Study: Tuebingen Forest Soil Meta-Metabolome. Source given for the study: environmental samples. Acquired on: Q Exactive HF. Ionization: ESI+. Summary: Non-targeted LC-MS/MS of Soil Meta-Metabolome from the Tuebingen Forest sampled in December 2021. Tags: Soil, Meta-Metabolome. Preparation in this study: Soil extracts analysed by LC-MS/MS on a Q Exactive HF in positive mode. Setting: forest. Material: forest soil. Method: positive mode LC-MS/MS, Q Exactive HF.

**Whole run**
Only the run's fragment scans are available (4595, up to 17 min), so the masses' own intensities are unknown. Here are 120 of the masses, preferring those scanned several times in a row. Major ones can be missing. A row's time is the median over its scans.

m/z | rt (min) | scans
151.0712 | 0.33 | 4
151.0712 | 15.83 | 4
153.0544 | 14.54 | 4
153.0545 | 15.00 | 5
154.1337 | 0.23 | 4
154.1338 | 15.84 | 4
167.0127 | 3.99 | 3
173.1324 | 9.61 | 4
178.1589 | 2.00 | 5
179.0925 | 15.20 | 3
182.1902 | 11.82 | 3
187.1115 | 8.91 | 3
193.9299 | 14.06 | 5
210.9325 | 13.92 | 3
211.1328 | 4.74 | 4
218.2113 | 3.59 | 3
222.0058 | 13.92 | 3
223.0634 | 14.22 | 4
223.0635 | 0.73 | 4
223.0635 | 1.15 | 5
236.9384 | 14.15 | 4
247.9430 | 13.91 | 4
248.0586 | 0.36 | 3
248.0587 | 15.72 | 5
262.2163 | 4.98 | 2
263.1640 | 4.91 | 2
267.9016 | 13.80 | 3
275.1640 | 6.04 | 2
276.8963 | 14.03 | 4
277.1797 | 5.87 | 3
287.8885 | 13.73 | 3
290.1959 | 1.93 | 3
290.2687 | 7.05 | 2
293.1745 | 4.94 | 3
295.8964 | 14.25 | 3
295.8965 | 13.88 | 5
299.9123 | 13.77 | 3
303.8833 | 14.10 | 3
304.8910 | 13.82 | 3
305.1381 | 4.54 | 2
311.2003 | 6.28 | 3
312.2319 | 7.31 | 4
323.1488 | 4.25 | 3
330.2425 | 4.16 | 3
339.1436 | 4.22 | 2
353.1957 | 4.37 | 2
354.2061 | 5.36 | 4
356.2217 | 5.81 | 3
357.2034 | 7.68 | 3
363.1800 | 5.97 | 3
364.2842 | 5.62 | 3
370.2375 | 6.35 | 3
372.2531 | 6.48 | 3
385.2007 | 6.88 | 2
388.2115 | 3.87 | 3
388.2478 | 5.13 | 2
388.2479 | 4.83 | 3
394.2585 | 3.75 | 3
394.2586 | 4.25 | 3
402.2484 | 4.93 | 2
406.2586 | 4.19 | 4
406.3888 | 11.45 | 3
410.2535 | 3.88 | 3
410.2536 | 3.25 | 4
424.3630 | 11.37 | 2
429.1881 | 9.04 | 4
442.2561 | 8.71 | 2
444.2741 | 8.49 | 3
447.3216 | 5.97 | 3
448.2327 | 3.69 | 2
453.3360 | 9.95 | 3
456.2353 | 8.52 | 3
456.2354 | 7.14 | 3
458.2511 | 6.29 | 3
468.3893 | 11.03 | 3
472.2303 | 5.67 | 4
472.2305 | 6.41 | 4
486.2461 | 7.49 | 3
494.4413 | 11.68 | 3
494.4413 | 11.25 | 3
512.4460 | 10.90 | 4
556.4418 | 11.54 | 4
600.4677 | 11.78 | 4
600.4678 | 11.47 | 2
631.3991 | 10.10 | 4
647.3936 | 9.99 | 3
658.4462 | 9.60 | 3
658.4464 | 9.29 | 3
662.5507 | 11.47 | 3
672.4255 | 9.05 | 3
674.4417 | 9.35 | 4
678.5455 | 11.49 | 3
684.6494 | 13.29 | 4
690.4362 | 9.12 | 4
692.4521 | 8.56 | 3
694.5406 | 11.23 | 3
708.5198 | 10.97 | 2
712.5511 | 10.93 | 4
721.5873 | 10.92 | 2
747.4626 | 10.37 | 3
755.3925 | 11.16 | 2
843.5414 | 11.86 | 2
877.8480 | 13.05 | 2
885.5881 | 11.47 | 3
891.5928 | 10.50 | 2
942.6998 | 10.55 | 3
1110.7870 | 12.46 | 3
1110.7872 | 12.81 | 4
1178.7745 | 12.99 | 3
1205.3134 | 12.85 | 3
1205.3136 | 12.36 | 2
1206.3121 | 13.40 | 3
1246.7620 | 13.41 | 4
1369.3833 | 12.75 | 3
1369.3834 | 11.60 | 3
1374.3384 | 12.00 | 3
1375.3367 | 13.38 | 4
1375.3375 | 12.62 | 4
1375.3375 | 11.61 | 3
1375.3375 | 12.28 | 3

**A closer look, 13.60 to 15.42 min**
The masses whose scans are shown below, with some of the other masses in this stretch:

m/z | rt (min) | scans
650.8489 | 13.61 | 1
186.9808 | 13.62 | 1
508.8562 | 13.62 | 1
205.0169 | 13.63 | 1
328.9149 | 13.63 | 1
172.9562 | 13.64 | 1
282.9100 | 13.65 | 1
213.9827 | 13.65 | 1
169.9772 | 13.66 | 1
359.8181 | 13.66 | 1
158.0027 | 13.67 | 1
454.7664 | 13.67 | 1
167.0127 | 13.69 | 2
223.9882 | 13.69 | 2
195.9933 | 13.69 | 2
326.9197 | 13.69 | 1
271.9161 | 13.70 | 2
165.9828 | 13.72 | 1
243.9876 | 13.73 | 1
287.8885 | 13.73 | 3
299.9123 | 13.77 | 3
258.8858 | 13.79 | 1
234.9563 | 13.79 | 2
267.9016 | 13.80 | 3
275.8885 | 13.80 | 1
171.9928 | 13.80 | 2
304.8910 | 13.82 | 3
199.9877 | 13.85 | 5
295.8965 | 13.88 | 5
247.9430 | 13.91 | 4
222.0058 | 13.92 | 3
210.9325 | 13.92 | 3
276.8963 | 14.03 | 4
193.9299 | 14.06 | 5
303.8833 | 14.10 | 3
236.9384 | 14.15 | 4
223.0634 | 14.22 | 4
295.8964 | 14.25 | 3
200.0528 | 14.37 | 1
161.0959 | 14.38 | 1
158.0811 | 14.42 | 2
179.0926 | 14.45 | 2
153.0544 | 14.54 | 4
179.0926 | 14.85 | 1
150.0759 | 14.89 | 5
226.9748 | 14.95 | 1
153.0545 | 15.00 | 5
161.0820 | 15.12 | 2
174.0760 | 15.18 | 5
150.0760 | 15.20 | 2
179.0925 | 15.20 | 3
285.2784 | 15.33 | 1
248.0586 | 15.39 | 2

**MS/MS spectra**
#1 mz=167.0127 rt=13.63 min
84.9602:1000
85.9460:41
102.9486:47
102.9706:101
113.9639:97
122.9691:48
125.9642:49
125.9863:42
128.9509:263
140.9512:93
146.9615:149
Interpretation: Likely inorganic or metal-containing ion.

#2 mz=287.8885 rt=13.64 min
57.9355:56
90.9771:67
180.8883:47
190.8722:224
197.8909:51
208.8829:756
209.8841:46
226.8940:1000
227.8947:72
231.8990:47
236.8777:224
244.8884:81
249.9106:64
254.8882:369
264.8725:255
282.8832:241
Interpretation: Likely inorganic or metal-containing ion.

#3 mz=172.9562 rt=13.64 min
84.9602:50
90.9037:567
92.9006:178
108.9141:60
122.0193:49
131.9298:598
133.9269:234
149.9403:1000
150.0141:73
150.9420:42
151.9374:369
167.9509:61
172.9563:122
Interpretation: Likely inorganic or metal-containing ion.

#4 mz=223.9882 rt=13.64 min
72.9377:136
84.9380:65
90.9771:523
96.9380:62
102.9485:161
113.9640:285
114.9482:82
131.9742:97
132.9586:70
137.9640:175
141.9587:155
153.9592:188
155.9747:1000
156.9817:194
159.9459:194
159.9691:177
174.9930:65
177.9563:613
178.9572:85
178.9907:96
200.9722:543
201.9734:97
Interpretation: Likely inorganic or metal-containing ion.

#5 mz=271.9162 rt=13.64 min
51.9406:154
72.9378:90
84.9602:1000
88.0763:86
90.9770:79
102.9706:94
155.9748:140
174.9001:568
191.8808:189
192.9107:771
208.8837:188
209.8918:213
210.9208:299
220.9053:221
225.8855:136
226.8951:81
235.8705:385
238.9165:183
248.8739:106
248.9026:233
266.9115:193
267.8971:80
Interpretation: Likely inorganic or metal-containing ion.

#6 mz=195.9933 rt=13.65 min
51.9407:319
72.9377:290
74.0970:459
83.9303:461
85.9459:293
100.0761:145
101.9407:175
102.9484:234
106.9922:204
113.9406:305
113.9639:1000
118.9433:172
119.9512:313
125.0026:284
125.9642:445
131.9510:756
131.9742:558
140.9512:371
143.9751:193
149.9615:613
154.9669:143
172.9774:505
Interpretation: Likely inorganic or metal-containing ion.

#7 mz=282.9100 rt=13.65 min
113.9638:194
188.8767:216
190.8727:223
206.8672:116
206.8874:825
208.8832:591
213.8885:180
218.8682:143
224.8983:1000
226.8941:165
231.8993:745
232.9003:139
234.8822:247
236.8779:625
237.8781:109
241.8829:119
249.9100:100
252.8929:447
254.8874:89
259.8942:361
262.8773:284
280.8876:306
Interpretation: Likely inorganic or metal-containing ion.

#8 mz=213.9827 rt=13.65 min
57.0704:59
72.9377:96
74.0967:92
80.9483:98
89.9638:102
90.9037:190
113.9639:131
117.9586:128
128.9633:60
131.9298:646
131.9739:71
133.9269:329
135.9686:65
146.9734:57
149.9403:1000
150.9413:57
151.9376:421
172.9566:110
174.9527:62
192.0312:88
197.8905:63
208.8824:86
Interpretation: Likely inorganic or metal-containing ion.

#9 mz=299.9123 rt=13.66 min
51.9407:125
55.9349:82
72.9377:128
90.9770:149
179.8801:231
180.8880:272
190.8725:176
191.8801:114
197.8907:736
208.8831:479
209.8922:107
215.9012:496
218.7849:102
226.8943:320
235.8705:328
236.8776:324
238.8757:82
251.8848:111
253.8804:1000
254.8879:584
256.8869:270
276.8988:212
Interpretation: Likely inorganic or metal-containing ion.

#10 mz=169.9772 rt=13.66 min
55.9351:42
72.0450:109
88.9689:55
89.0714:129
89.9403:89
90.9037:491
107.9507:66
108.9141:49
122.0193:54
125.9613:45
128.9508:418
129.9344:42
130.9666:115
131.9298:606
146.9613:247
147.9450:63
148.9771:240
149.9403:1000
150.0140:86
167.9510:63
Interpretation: Likely inorganic or metal-containing ion.

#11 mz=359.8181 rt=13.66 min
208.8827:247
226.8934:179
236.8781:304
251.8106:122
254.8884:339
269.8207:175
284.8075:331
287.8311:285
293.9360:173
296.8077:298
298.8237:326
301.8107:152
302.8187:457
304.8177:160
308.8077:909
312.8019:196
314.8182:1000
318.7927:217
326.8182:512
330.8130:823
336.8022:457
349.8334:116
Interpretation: Likely inorganic or metal-containing ion.

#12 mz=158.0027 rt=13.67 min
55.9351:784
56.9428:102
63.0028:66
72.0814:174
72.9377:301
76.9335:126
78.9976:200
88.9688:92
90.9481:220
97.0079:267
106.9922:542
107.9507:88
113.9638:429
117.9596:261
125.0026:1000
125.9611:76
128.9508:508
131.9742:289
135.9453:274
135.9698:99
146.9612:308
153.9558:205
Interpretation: Likely inorganic or metal-containing ion.

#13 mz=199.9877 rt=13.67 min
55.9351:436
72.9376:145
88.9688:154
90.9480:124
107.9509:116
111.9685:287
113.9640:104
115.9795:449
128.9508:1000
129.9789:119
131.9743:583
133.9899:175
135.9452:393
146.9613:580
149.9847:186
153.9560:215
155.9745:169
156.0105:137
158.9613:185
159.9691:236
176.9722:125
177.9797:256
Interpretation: Likely inorganic or metal-containing ion.

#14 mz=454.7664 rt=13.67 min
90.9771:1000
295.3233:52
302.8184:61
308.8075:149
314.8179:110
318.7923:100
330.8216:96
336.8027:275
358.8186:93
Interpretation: Likely inorganic or metal-containing ion.

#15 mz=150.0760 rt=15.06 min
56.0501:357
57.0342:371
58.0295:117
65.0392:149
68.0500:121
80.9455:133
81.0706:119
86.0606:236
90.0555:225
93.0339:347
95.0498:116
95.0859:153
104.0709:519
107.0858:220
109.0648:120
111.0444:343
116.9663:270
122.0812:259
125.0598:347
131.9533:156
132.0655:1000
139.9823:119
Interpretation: Likely formula C5H11NO4 ([M+H]+, ion C5H12NO4+).
Annotated peaks:
  56.0501 = C3H6N+
  57.0342 = C3H5O+
  58.0295 = C2H4NO+
  68.0500 = C4H6N+
  86.0606 = C4H8NO+
  90.0555 = C3H8NO2+
  104.0709 = C4H10NO2+
  122.0812 = C4H12NO3+
  132.0655 = C5H10NO3+

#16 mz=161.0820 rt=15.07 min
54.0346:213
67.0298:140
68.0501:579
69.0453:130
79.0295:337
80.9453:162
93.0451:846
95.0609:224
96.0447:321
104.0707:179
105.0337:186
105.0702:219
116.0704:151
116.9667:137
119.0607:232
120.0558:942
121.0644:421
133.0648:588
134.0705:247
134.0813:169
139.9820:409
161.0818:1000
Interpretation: The ion is C8H9N4+.
Annotated peaks:
  54.0346 = C3H4N+
  67.0298 = C3H3N2+
  68.0501 = C4H6N+
  69.0453 = C3H5N2+
  79.0295 = C4H3N2+
  93.0451 = C5H5N2+
  95.0609 = C5H7N2+
  119.0607 = C7H7N2+
  120.0558 = C6H6N3+
  121.0644 = C6H7N3+•
  161.0818 = precursor

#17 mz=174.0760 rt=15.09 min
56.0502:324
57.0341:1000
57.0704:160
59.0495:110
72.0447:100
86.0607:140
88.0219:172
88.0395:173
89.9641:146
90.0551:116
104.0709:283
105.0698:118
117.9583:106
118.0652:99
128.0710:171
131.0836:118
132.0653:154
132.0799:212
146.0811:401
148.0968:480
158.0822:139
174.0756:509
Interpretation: The ion is C7H12NO4+.
Candidates for C7H11NO4 [M+H]+, with the chance of each:
  19% 2-(2-oxobutanoylamino)propanoic acid, CCC(=O)C(=O)NC(C)C(=O)O
  81% not listed
Annotated peaks:
  56.0502 = C3H6N+
  57.0341 = C3H5O+
  57.0704 = C4H9+
  59.0495 = C3H7O+
  72.0447 = C3H6NO+
  86.0607 = C4H8NO+
  88.0395 = C3H6NO2+
  90.0551 = C3H8NO2+
  104.0709 = C4H10NO2+
  128.0710 = C6H10NO2+
  132.0653 = C5H10NO3+
  146.0811 = C6H12NO3+
  174.0756 = precursor

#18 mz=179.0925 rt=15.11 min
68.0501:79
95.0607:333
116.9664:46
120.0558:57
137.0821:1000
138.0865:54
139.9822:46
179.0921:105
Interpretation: The ion is C8H11N4O+.
Annotated peaks:
  68.0501 = C4H6N+
  95.0607 = C5H7N2+
  120.0558 = C6H6N3+
  137.0821 = C6H9N4+
  179.0921 = precursor

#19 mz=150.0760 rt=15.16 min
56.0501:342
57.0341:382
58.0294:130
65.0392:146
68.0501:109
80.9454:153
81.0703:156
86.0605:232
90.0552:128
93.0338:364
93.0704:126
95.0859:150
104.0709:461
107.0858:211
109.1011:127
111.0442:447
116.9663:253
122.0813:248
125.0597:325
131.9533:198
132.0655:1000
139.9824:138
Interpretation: Likely formula C5H11NO4 ([M+H]+, ion C5H12NO4+).
Annotated peaks:
  56.0501 = C3H6N+
  57.0341 = C3H5O+
  58.0294 = C2H4NO+
  68.0501 = C4H6N+
  86.0605 = C4H8NO+
  90.0552 = C3H8NO2+
  104.0709 = C4H10NO2+
  122.0813 = C4H12NO3+
  132.0655 = C5H10NO3+

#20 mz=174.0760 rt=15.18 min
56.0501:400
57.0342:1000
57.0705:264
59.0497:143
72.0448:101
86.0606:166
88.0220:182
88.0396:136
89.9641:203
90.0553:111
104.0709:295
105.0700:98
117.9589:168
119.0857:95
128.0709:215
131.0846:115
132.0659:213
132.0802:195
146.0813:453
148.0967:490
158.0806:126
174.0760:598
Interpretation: The ion is C7H12NO4+.
Candidates for C7H11NO4 [M+H]+, with the chance of each:
  19% 2-(2-oxobutanoylamino)propanoic acid, CCC(=O)C(=O)NC(C)C(=O)O
  81% not listed
Annotated peaks:
  56.0501 = C3H6N+
  57.0342 = C3H5O+
  57.0705 = C4H9+
  59.0497 = C3H7O+
  72.0448 = C3H6NO+
  86.0606 = C4H8NO+
  88.0396 = C3H6NO2+
  90.0553 = C3H8NO2+
  104.0709 = C4H10NO2+
  128.0709 = C6H10NO2+
  132.0659 = C5H10NO3+
  146.0813 = C6H12NO3+
  174.0760 = precursor

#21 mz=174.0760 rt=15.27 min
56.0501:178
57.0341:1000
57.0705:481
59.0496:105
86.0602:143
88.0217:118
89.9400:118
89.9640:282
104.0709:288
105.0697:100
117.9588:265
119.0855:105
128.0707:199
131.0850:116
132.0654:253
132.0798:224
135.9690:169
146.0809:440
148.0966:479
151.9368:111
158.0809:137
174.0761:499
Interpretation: The ion is C7H12NO4+.
Candidates for C7H11NO4 [M+H]+, with the chance of each:
  19% 2-(2-oxobutanoylamino)propanoic acid, CCC(=O)C(=O)NC(C)C(=O)O
  81% not listed
Annotated peaks:
  56.0501 = C3H6N+
  57.0341 = C3H5O+
  57.0705 = C4H9+
  59.0496 = C3H7O+
  86.0602 = C4H8NO+
  104.0709 = C4H10NO2+
  128.0707 = C6H10NO2+
  132.0654 = C5H10NO3+
  146.0809 = C6H12NO3+
  174.0761 = precursor

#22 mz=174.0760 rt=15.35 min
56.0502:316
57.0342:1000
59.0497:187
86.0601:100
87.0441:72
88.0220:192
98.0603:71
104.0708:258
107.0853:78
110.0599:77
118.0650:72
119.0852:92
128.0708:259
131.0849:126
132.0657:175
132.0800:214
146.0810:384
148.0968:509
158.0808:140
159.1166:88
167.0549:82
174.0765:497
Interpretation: The ion is C7H12NO4+.
Candidates for C7H11NO4 [M+H]+, with the chance of each:
  19% 2-(2-oxobutanoylamino)propanoic acid, CCC(=O)C(=O)NC(C)C(=O)O
  81% not listed
Annotated peaks:
  56.0502 = C3H6N+
  57.0342 = C3H5O+
  59.0497 = C3H7O+
  86.0601 = C4H8NO+
  87.0441 = C4H7O2+
  98.0603 = C5H8NO+
  104.0708 = C4H10NO2+
  110.0599 = C6H8NO+
  128.0708 = C6H10NO2+
  132.0657 = C5H10NO3+
  146.0810 = C6H12NO3+
  174.0765 = precursor

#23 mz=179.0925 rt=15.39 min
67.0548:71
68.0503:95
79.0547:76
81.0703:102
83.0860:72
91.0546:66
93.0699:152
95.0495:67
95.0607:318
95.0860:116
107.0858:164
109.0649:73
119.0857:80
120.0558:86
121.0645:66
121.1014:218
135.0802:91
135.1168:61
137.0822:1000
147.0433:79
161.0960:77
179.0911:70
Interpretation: Best ion formula, uncertain: C8H11N4O+.
Annotated peaks:
  67.0548 = C5H7+
  68.0503 = C4H6N+
  79.0547 = C6H7+
  81.0703 = C6H9+
  83.0860 = C6H11+
  95.0495 = C6H7O+
  95.0607 = C5H7N2+
  120.0558 = C6H6N3+
  137.0822 = C6H9N4+
  179.0911 = precursor

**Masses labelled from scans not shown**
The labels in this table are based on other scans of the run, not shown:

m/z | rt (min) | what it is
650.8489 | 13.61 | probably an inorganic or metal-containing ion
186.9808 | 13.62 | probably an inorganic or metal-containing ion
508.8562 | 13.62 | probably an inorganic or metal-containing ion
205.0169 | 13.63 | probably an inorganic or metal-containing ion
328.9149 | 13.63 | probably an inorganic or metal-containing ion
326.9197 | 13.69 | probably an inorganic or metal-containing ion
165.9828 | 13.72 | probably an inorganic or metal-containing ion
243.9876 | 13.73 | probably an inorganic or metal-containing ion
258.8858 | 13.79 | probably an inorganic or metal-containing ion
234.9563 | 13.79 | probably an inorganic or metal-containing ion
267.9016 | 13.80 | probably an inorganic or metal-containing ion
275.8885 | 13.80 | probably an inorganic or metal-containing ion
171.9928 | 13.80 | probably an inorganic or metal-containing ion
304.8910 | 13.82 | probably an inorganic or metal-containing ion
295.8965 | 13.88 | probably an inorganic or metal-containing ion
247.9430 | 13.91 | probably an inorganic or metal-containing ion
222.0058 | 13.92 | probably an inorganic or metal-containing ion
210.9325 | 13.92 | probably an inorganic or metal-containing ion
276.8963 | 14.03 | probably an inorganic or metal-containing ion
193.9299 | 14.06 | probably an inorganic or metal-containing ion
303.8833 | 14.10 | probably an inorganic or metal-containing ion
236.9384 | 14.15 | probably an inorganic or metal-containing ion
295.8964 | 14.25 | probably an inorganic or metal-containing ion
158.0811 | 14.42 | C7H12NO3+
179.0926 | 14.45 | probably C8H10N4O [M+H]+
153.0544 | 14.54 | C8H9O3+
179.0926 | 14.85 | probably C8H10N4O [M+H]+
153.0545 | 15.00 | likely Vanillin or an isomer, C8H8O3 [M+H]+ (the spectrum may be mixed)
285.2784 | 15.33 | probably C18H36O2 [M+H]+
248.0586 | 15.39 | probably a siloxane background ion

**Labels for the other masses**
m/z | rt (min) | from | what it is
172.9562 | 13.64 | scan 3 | probably an inorganic or metal-containing ion
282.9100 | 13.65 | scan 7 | probably an inorganic or metal-containing ion
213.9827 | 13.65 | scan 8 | probably an inorganic or metal-containing ion
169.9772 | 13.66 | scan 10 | probably an inorganic or metal-containing ion
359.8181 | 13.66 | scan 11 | probably an inorganic or metal-containing ion
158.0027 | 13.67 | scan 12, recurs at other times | probably an inorganic or metal-containing ion (perhaps background, or a peak's tail)
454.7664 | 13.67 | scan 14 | probably an inorganic or metal-containing ion
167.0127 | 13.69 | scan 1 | probably an inorganic or metal-containing ion
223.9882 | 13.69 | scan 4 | probably an inorganic or metal-containing ion
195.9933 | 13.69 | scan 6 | probably an inorganic or metal-containing ion
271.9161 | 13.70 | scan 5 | probably an inorganic or metal-containing ion
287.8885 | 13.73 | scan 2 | probably an inorganic or metal-containing ion
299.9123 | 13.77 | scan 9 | probably an inorganic or metal-containing ion
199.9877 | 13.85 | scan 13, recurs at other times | probably an inorganic or metal-containing ion (perhaps background, or a peak's tail)
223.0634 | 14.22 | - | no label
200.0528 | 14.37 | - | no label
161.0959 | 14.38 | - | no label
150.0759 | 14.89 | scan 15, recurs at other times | probably C5H11NO4 [M+H]+ (perhaps background, or a peak's tail)
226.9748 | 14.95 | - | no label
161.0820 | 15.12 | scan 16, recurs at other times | C8H9N4+ (perhaps background, or a peak's tail)
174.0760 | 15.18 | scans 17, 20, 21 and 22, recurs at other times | C7H12NO4+ (perhaps background, or a peak's tail)
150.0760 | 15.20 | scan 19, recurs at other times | probably C5H11NO4 [M+H]+ (perhaps background, or a peak's tail)
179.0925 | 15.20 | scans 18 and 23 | C8H11N4O+